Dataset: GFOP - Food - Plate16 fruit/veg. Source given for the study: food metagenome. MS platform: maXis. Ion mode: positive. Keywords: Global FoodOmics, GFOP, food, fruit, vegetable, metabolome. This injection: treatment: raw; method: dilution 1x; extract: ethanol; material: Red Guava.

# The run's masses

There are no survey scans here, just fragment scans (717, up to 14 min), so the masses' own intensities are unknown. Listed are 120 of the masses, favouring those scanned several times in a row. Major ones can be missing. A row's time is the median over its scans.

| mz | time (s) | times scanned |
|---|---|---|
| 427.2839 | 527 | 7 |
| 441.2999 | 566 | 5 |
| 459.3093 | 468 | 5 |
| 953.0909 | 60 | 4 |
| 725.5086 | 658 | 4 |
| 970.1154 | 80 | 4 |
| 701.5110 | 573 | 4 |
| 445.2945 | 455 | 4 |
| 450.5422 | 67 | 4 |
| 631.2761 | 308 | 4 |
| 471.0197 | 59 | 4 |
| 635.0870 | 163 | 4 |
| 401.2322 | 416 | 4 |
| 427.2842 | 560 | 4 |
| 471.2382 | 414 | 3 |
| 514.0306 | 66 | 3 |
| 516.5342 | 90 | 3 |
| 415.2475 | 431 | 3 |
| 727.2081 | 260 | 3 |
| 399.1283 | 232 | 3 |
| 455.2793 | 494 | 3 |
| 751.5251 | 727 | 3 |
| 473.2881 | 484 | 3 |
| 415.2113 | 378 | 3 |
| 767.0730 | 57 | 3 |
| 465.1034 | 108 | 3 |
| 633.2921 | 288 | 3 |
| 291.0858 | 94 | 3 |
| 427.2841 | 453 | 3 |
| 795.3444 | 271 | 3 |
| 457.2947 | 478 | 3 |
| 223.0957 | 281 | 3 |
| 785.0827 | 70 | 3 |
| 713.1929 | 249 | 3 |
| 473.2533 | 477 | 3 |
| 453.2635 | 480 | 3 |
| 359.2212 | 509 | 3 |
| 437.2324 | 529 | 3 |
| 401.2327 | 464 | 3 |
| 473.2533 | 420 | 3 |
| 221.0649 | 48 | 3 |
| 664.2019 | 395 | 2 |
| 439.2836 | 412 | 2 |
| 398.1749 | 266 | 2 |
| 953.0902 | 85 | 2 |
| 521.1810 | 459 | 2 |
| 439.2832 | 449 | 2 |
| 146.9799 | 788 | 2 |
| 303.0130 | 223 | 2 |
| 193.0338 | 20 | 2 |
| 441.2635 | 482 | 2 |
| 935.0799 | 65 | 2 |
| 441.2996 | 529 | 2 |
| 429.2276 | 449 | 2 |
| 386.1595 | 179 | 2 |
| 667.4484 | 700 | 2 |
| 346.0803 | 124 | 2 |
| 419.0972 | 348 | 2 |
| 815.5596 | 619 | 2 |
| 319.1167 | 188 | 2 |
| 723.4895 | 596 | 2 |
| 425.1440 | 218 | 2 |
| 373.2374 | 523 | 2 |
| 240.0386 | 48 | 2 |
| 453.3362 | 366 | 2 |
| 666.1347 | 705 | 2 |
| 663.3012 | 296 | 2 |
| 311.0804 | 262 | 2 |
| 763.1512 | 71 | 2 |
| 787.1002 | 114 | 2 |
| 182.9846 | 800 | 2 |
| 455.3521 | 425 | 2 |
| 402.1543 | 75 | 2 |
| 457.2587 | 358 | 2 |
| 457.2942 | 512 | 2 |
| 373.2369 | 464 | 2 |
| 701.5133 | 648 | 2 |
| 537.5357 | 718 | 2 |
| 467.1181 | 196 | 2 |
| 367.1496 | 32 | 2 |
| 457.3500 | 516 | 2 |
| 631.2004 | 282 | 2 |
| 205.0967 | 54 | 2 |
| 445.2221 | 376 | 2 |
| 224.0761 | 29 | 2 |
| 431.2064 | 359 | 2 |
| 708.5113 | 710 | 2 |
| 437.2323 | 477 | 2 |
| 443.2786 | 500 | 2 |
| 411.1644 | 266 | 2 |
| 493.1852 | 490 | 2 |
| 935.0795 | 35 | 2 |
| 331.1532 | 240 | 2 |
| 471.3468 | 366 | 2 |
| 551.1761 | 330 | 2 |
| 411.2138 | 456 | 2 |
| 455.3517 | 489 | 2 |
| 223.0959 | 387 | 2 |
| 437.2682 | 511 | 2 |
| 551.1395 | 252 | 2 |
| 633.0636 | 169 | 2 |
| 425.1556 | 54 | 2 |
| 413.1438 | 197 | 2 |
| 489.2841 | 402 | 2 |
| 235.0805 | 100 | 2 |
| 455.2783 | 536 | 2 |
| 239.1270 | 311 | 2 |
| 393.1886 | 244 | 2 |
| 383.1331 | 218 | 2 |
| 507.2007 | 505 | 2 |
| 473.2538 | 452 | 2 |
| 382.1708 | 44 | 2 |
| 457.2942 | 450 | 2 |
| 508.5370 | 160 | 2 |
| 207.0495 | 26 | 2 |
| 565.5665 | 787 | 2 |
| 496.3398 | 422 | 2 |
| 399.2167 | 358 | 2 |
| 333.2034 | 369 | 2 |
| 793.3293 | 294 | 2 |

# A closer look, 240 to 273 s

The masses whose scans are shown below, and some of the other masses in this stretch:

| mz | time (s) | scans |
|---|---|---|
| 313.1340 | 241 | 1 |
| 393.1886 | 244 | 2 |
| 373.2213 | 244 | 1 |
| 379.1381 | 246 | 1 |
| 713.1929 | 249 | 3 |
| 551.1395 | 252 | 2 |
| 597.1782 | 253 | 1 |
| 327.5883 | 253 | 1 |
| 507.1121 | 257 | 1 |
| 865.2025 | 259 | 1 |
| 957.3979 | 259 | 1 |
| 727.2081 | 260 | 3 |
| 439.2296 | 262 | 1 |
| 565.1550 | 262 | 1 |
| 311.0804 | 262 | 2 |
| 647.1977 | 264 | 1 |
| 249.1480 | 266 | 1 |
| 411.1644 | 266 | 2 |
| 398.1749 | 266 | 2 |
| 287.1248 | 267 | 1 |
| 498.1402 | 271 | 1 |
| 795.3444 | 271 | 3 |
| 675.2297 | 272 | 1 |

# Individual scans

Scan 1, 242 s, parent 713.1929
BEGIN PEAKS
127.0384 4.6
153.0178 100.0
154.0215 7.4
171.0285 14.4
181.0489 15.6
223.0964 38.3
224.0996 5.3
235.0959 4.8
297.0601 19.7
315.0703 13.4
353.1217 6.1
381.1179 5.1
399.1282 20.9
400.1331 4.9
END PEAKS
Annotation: Ion formula probably C31H37O19+.
Peak assignments:
127.0384 C6H7O3+
153.0178 C7H5O4+
171.0285 C7H7O5+
181.0489 C9H9O4+
223.0964 C12H15O4+
235.0959 C13H15O4+
297.0601 C13H13O8+
315.0703 C13H15O9+
353.1217 C17H21O8+
381.1179 C18H21O9+
399.1282 C18H23O10+

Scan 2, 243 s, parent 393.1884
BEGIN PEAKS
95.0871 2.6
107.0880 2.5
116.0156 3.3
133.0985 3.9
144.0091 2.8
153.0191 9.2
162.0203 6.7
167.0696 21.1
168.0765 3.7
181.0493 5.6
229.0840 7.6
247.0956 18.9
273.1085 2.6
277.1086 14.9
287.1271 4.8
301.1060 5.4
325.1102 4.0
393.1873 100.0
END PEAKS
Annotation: Ion formula probably C19H30NaO7+. This ion alone may not settle the call.

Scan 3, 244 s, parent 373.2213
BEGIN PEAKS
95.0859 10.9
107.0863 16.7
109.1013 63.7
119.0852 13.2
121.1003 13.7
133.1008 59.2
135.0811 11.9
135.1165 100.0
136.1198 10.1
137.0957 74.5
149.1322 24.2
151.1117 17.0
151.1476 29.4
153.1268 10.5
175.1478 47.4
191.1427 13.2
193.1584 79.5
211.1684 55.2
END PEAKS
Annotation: C19H33O7+; most likely C19H32O7 as [M+H]+. No structure assigned. Likely class: Fatty Acyls.
Chance of each structure for C19H32O7 [M+H]+:
CC1=CC(=O)CC(C)(C)C1CCC(C)OC1OC(CO)C(O)C(O)C1O: 12%
none of these: 88%
Peak assignments:
95.0859 C7H11+
107.0863 C8H11+
109.1013 C8H13+
119.0852 C9H11+
121.1003 C9H13+
133.1008 C10H13+
135.0811 C9H11O+
135.1165 C10H15+
137.0957 C9H13O+
149.1322 C11H17+
151.1117 C10H15O+
151.1476 C11H19+
153.1268 C10H17O+
175.1478 C13H19+
191.1427 C13H19O+
193.1584 C13H21O+
211.1684 C13H23O2+

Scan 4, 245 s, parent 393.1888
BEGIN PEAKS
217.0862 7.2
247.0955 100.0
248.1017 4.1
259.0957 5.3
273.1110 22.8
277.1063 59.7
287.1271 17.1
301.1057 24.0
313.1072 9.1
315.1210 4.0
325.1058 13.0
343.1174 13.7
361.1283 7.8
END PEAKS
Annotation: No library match. Formula candidates: C21H29O7+ 0.16.

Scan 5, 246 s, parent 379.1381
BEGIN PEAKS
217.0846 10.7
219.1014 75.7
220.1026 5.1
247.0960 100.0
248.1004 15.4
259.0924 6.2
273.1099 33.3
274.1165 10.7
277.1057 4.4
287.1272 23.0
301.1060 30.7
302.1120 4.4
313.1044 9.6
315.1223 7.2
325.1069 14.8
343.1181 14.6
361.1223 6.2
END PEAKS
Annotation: C19H23O8+; most likely C19H22O8 as [M+H]+. No structure assigned.
Peak assignments:
217.0846 C13H13O3+
219.1014 C13H15O3+
247.0960 C14H15O4+
277.1057 C15H17O5+
287.1272 C17H19O4+
301.1060 C17H17O5+
315.1223 C18H19O5+
325.1069 C19H17O5+
343.1181 C19H19O6+

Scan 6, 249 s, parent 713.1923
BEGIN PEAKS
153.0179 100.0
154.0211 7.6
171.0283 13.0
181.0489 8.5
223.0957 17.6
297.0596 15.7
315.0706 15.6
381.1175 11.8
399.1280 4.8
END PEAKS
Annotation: Ion formula probably C31H37O19+.
Peak assignments:
153.0179 C7H5O4+
171.0283 C7H7O5+
181.0489 C9H9O4+
223.0957 C12H15O4+
297.0596 C13H13O8+
315.0706 C13H15O9+
381.1175 C18H21O9+
399.1280 C18H23O10+

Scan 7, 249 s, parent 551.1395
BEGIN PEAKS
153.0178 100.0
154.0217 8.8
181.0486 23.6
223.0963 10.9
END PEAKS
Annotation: Ion formula probably C25H27O14+.
Peak assignments:
153.0178 C7H5O4+
181.0486 C9H9O4+
223.0963 C12H15O4+

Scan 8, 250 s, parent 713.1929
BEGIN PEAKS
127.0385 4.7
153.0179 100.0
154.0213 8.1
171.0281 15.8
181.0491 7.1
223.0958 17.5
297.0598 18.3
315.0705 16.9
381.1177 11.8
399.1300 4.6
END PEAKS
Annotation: Ion formula probably C31H37O19+.
Peak assignments:
127.0385 C6H7O3+
153.0179 C7H5O4+
171.0281 C7H7O5+
181.0491 C9H9O4+
223.0958 C12H15O4+
297.0598 C13H13O8+
315.0705 C13H15O9+
381.1177 C18H21O9+

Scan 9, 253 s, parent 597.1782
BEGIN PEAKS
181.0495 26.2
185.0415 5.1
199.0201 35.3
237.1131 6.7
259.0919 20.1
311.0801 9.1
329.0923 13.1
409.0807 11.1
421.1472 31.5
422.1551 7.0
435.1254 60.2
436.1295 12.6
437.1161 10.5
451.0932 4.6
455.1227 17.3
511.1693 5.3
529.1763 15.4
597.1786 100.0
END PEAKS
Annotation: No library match. No formula scored well. Precursor loses C6H10O5 to 435.1254, C6H8O6 to 421.1472.

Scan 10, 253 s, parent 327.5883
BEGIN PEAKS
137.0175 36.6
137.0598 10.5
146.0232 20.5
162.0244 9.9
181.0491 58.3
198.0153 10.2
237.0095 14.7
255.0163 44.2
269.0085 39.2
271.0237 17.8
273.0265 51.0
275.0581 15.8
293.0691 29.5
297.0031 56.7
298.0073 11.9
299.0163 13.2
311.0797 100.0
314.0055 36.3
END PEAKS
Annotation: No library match. No formula scored well.

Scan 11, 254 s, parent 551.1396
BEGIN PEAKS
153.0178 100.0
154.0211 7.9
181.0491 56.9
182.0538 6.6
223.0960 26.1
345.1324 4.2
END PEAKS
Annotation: Ion formula probably C25H27O14+.
Peak assignments:
153.0178 C7H5O4+
181.0491 C9H9O4+
223.0960 C12H15O4+
345.1324 C19H21O6+

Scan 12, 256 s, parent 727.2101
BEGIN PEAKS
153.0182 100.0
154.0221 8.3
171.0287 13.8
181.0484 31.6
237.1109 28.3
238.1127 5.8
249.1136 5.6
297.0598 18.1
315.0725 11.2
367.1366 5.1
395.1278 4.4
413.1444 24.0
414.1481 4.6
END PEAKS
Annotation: Ion formula probably C32H39O19+.
Peak assignments:
153.0182 C7H5O4+
171.0287 C7H7O5+
181.0484 C9H9O4+
237.1109 C13H17O4+
297.0598 C13H13O8+
367.1366 C18H23O8+
395.1278 C26H19O4+
413.1444 C19H25O10+

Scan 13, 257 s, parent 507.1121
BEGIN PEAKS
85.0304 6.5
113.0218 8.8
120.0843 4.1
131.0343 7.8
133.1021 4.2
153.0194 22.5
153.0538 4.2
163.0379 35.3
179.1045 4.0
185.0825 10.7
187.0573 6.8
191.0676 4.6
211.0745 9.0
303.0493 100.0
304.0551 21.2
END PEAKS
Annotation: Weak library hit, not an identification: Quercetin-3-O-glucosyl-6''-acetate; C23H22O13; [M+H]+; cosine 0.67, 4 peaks. No formula scored well.

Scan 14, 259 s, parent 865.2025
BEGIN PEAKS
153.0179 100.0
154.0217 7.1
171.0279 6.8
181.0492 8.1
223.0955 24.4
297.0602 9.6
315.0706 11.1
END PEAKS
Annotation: Composition C38H41O23+; not identified further.
Peak assignments:
153.0179 C7H5O4+
171.0279 C7H7O5+
181.0492 C9H9O4+
223.0955 C12H15O4+
297.0602 C13H13O8+
315.0706 C13H15O9+

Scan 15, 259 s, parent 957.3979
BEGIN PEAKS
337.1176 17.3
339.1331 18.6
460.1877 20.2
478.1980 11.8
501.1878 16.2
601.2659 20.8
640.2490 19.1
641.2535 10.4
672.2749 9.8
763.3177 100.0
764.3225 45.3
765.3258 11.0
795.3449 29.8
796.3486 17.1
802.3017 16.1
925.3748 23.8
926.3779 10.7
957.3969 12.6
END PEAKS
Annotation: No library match. No formula scored well. Precursor loses CH4O to 925.3748, C6H10O5 to 795.3449.

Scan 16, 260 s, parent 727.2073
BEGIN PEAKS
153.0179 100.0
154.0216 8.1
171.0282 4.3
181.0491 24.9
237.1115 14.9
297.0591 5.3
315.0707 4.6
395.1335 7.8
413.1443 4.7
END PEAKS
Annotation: Ion formula probably C32H39O19+.
Peak assignments:
153.0179 C7H5O4+
171.0282 C7H7O5+
181.0491 C9H9O4+
237.1115 C13H17O4+
297.0591 C13H13O8+
315.0707 C13H15O9+
395.1335 C19H23O9+
413.1443 C19H25O10+

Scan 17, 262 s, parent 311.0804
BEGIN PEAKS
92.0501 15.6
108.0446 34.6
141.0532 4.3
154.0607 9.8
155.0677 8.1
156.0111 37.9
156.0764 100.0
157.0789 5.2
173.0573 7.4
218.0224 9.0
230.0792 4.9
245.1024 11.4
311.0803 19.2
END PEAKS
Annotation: [M+H]+ of C12H14N4O4S, probably Sulfadimethoxine, COc1cc(NS(=O)(=O)c2ccc(N)cc2)nc(OC)n1.
Chance of each structure for C12H14N4O4S [M+H]+:
Sulfadimethoxine, COc1cc(NS(=O)(=O)c2ccc(N)cc2)nc(OC)n1: 79%
sulphamoprine, COc1cc(OC)nc(NS(=O)(=O)c2ccc(N)cc2)n1: 9%
Sulfadoxine, COc1ncnc(NS(=O)(=O)c2ccc(N)cc2)c1OC: 5%
none of these: 7%
Peak assignments:
92.0501 C6H6N+ (piece *c1ccc(N)cc1)
108.0446 C6H6NO+
154.0607 C6H8N3O2+ (piece *Nc1cc(OC)nc(OC)n1)
156.0111 C6H6NO2S+ (piece *S(=O)(=O)c1ccc(N)cc1)
156.0764 C6H10N3O2+ (piece *Nc1cc(OC)nc(OC)n1)
218.0224 C6H8N3O4S+ (piece *S(=O)(=O)Nc1cc(OC)nc(OC)n1)
245.1024 C12H13N4O2+
311.0803 precursor

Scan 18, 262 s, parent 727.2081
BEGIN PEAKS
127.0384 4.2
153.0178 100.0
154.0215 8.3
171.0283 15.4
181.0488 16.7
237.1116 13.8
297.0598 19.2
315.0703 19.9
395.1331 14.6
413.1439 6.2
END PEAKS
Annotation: Ion formula probably C32H39O19+.
Peak assignments:
127.0384 C6H7O3+
153.0178 C7H5O4+
171.0283 C7H7O5+
181.0488 C9H9O4+
237.1116 C13H17O4+
297.0598 C13H13O8+
315.0703 C13H15O9+
395.1331 C19H23O9+
413.1439 C19H25O10+

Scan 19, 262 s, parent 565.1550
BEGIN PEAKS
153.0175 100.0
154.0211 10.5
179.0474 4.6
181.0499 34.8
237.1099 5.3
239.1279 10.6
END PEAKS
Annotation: Ion formula probably C26H29O14+.
Peak assignments:
153.0175 C7H5O4+
181.0499 C9H9O4+
239.1279 C13H19O4+

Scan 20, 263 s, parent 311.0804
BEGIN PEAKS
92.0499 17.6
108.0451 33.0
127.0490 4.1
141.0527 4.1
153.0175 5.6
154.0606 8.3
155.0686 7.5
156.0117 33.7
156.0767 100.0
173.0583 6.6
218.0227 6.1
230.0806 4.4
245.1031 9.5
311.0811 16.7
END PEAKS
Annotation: [M+H]+ of C12H14N4O4S, probably Sulfadimethoxine, COc1cc(NS(=O)(=O)c2ccc(N)cc2)nc(OC)n1. Likely class: Benzene and substituted derivatives.
Chance of each structure for C12H14N4O4S [M+H]+:
Sulfadimethoxine, COc1cc(NS(=O)(=O)c2ccc(N)cc2)nc(OC)n1: 79%
sulphamoprine, COc1cc(OC)nc(NS(=O)(=O)c2ccc(N)cc2)n1: 9%
Sulfadoxine, COc1ncnc(NS(=O)(=O)c2ccc(N)cc2)c1OC: 5%
none of these: 7%
Peak assignments:
92.0499 C6H6N+ (piece *c1ccc(N)cc1)
108.0451 C6H6NO+
127.0490 C5H7N2O2+
153.0175 C7H5O4+
154.0606 C6H8N3O2+ (piece *Nc1cc(OC)nc(OC)n1)
156.0117 C6H6NO2S+ (piece *S(=O)(=O)c1ccc(N)cc1)
156.0767 C6H10N3O2+ (piece *Nc1cc(OC)nc(OC)n1)
218.0227 C6H8N3O4S+ (piece *S(=O)(=O)Nc1cc(OC)nc(OC)n1)
245.1031 C12H13N4O2+
311.0811 precursor

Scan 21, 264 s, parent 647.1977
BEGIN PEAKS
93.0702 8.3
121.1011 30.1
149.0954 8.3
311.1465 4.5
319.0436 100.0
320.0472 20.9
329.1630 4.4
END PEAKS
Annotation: Ion formula probably C31H35O15+.
Peak assignments:
93.0702 C7H9+
121.1011 C9H13+
149.0954 C10H13O+
319.0436 C15H11O8+

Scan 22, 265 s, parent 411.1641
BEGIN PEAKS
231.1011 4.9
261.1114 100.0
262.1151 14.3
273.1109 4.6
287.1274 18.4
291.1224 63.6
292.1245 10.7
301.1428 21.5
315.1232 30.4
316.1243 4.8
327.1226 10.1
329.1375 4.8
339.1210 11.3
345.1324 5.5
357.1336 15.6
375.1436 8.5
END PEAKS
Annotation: C20H27O9+; most likely C20H26O9 as [M+H]+. No structure assigned.
Chance of each structure for C20H26O9 [M+H]+:
CCC(C)c1cc(=O)c2c(O)c(C3OC(CO)C(O)C(O)C3O)c(OC)cc2o1 (in silico): 12%
COc1cc2oc(CC(C)O)cc(=O)c2c(C)c1C1OC(CO)C(O)C(O)C1O: 3%
none of these: 85%
Peak assignments:
231.1011 C14H15O3+
261.1114 C15H17O4+
273.1109 C16H17O4+
287.1274 C17H19O4+
291.1224 C16H19O5+
301.1428 C18H21O4+
315.1232 C18H19O5+
327.1226 C19H19O5+
329.1375 C19H21O5+
339.1210 C20H19O5+
345.1324 C19H21O6+
357.1336 C20H21O6+
375.1436 C20H23O7+

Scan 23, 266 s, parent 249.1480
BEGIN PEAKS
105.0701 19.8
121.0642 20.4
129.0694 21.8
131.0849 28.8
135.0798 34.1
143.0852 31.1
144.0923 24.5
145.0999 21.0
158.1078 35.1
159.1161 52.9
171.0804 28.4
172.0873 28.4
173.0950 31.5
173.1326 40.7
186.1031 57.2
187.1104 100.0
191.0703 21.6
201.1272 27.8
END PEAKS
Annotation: C15H21O3+; most likely C15H20O3 as [M+H]+. No structure assigned.
Peak assignments:
105.0701 C8H9+
121.0642 C8H9O+
129.0694 C10H9+
131.0849 C10H11+
135.0798 C9H11O+
143.0852 C11H11+
144.0923 C11H12+•
158.1078 C12H14+•
159.1161 C12H15+
171.0804 C12H11O+
172.0873 C12H12O+•
173.0950 C12H13O+
173.1326 C13H17+
186.1031 C13H14O+•
191.0703 C11H11O3+
201.1272 C14H17O+

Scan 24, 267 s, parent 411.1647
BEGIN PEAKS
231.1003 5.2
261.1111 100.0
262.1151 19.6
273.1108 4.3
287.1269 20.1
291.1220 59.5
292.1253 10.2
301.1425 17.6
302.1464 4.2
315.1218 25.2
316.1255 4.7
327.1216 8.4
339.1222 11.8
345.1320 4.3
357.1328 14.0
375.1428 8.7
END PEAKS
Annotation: C20H27O9+; most likely C20H26O9 as [M+H]+. No structure assigned.
Chance of each structure for C20H26O9 [M+H]+:
CCC(C)c1cc(=O)c2c(O)c(C3OC(CO)C(O)C(O)C3O)c(OC)cc2o1 (in silico): 12%
COc1cc2oc(CC(C)O)cc(=O)c2c(C)c1C1OC(CO)C(O)C(O)C1O: 3%
none of these: 85%
Peak assignments:
231.1003 C14H15O3+
261.1111 C15H17O4+
273.1108 C16H17O4+
287.1269 C17H19O4+
291.1220 C16H19O5+
301.1425 C18H21O4+
315.1218 C18H19O5+
327.1216 C19H19O5+
339.1222 C20H19O5+
345.1320 C19H21O6+
357.1328 C20H21O6+
375.1428 C20H23O7+

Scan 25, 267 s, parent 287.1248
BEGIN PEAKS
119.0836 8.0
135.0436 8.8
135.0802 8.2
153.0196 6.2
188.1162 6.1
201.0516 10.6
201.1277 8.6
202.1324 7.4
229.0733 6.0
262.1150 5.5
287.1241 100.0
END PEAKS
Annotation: Ion formula probably C15H20NaO4+.
Chance of each structure for C15H20O4 [M+Na]+:
6-hydroxy-4-oxopseudoguai-2(3)-en-12,8-olide, CC1CC2OC(=O)C(C)C2C(O)C2(C)C(=O)C=CC12: 43%
Michelenolide, C=C1C(=O)OC2C1CCC1(C)OC1CCC1(C)OC21: 8%
Ludovicin A, C=C1C(=O)OC2C1CCC1(C)C(O)CC3OC3(C)C21: 4%
none of these: 45%
Peak assignments:
135.0436 C8H7O2+
135.0802 C9H11O+
201.0516 C10H10NaO3+
201.1277 C14H17O+
287.1241 precursor

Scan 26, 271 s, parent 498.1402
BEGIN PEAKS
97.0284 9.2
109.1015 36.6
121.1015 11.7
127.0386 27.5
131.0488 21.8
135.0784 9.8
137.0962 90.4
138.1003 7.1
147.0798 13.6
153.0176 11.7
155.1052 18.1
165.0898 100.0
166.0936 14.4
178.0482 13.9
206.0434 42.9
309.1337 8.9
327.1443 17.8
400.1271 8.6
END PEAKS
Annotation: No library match. No formula scored well. Fragments with one fitting formula: 137.0962 C9H13O+, 121.1015 C9H13+, 109.1015 C8H13+, 97.0284 C5H5O2+.

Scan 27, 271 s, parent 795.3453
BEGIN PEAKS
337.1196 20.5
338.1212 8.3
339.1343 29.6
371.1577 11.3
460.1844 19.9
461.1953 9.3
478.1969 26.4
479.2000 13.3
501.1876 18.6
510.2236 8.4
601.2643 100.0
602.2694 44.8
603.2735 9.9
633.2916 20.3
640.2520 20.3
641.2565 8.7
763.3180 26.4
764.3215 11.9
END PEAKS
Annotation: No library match. No formula scored well. Precursor loses CH4O to 763.3180, C6H10O5 to 633.2916.

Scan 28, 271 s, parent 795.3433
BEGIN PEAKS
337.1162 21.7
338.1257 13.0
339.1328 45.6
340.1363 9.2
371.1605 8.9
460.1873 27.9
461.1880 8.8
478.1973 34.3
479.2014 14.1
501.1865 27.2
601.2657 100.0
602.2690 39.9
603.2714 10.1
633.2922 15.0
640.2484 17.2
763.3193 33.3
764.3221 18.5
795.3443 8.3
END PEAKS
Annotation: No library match. No formula scored well. Precursor loses CH4O to 763.3193, C6H10O5 to 633.2922.

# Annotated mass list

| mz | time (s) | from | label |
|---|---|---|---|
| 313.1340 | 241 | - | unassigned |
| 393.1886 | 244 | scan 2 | tentatively C19H30NaO7+ |
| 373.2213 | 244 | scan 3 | probably C19H32O7 [M+H]+ |
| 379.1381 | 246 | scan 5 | probably C19H22O8 [M+H]+ |
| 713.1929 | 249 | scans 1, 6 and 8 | tentatively C31H37O19+ |
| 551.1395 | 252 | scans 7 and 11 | tentatively C25H27O14+ |
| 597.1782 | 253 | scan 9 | unassigned |
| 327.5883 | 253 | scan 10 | unassigned |
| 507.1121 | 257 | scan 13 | unassigned |
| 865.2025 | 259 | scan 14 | C38H41O23+ |
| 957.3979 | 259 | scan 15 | unassigned |
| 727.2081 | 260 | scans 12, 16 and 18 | tentatively C32H39O19+ |
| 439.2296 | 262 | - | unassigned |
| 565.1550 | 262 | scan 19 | tentatively C26H29O14+ |
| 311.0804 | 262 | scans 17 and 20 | likely Sulfadimethoxine, C12H14N4O4S [M+H]+, often an added standard |
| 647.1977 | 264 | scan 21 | tentatively C31H35O15+ |
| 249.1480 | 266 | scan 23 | probably C15H20O3 [M+H]+ |
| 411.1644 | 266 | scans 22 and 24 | probably C20H26O9 [M+H]+ |
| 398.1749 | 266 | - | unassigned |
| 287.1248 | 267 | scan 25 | tentatively C15H20NaO4+ |
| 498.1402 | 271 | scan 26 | unassigned |
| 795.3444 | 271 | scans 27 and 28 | unassigned |
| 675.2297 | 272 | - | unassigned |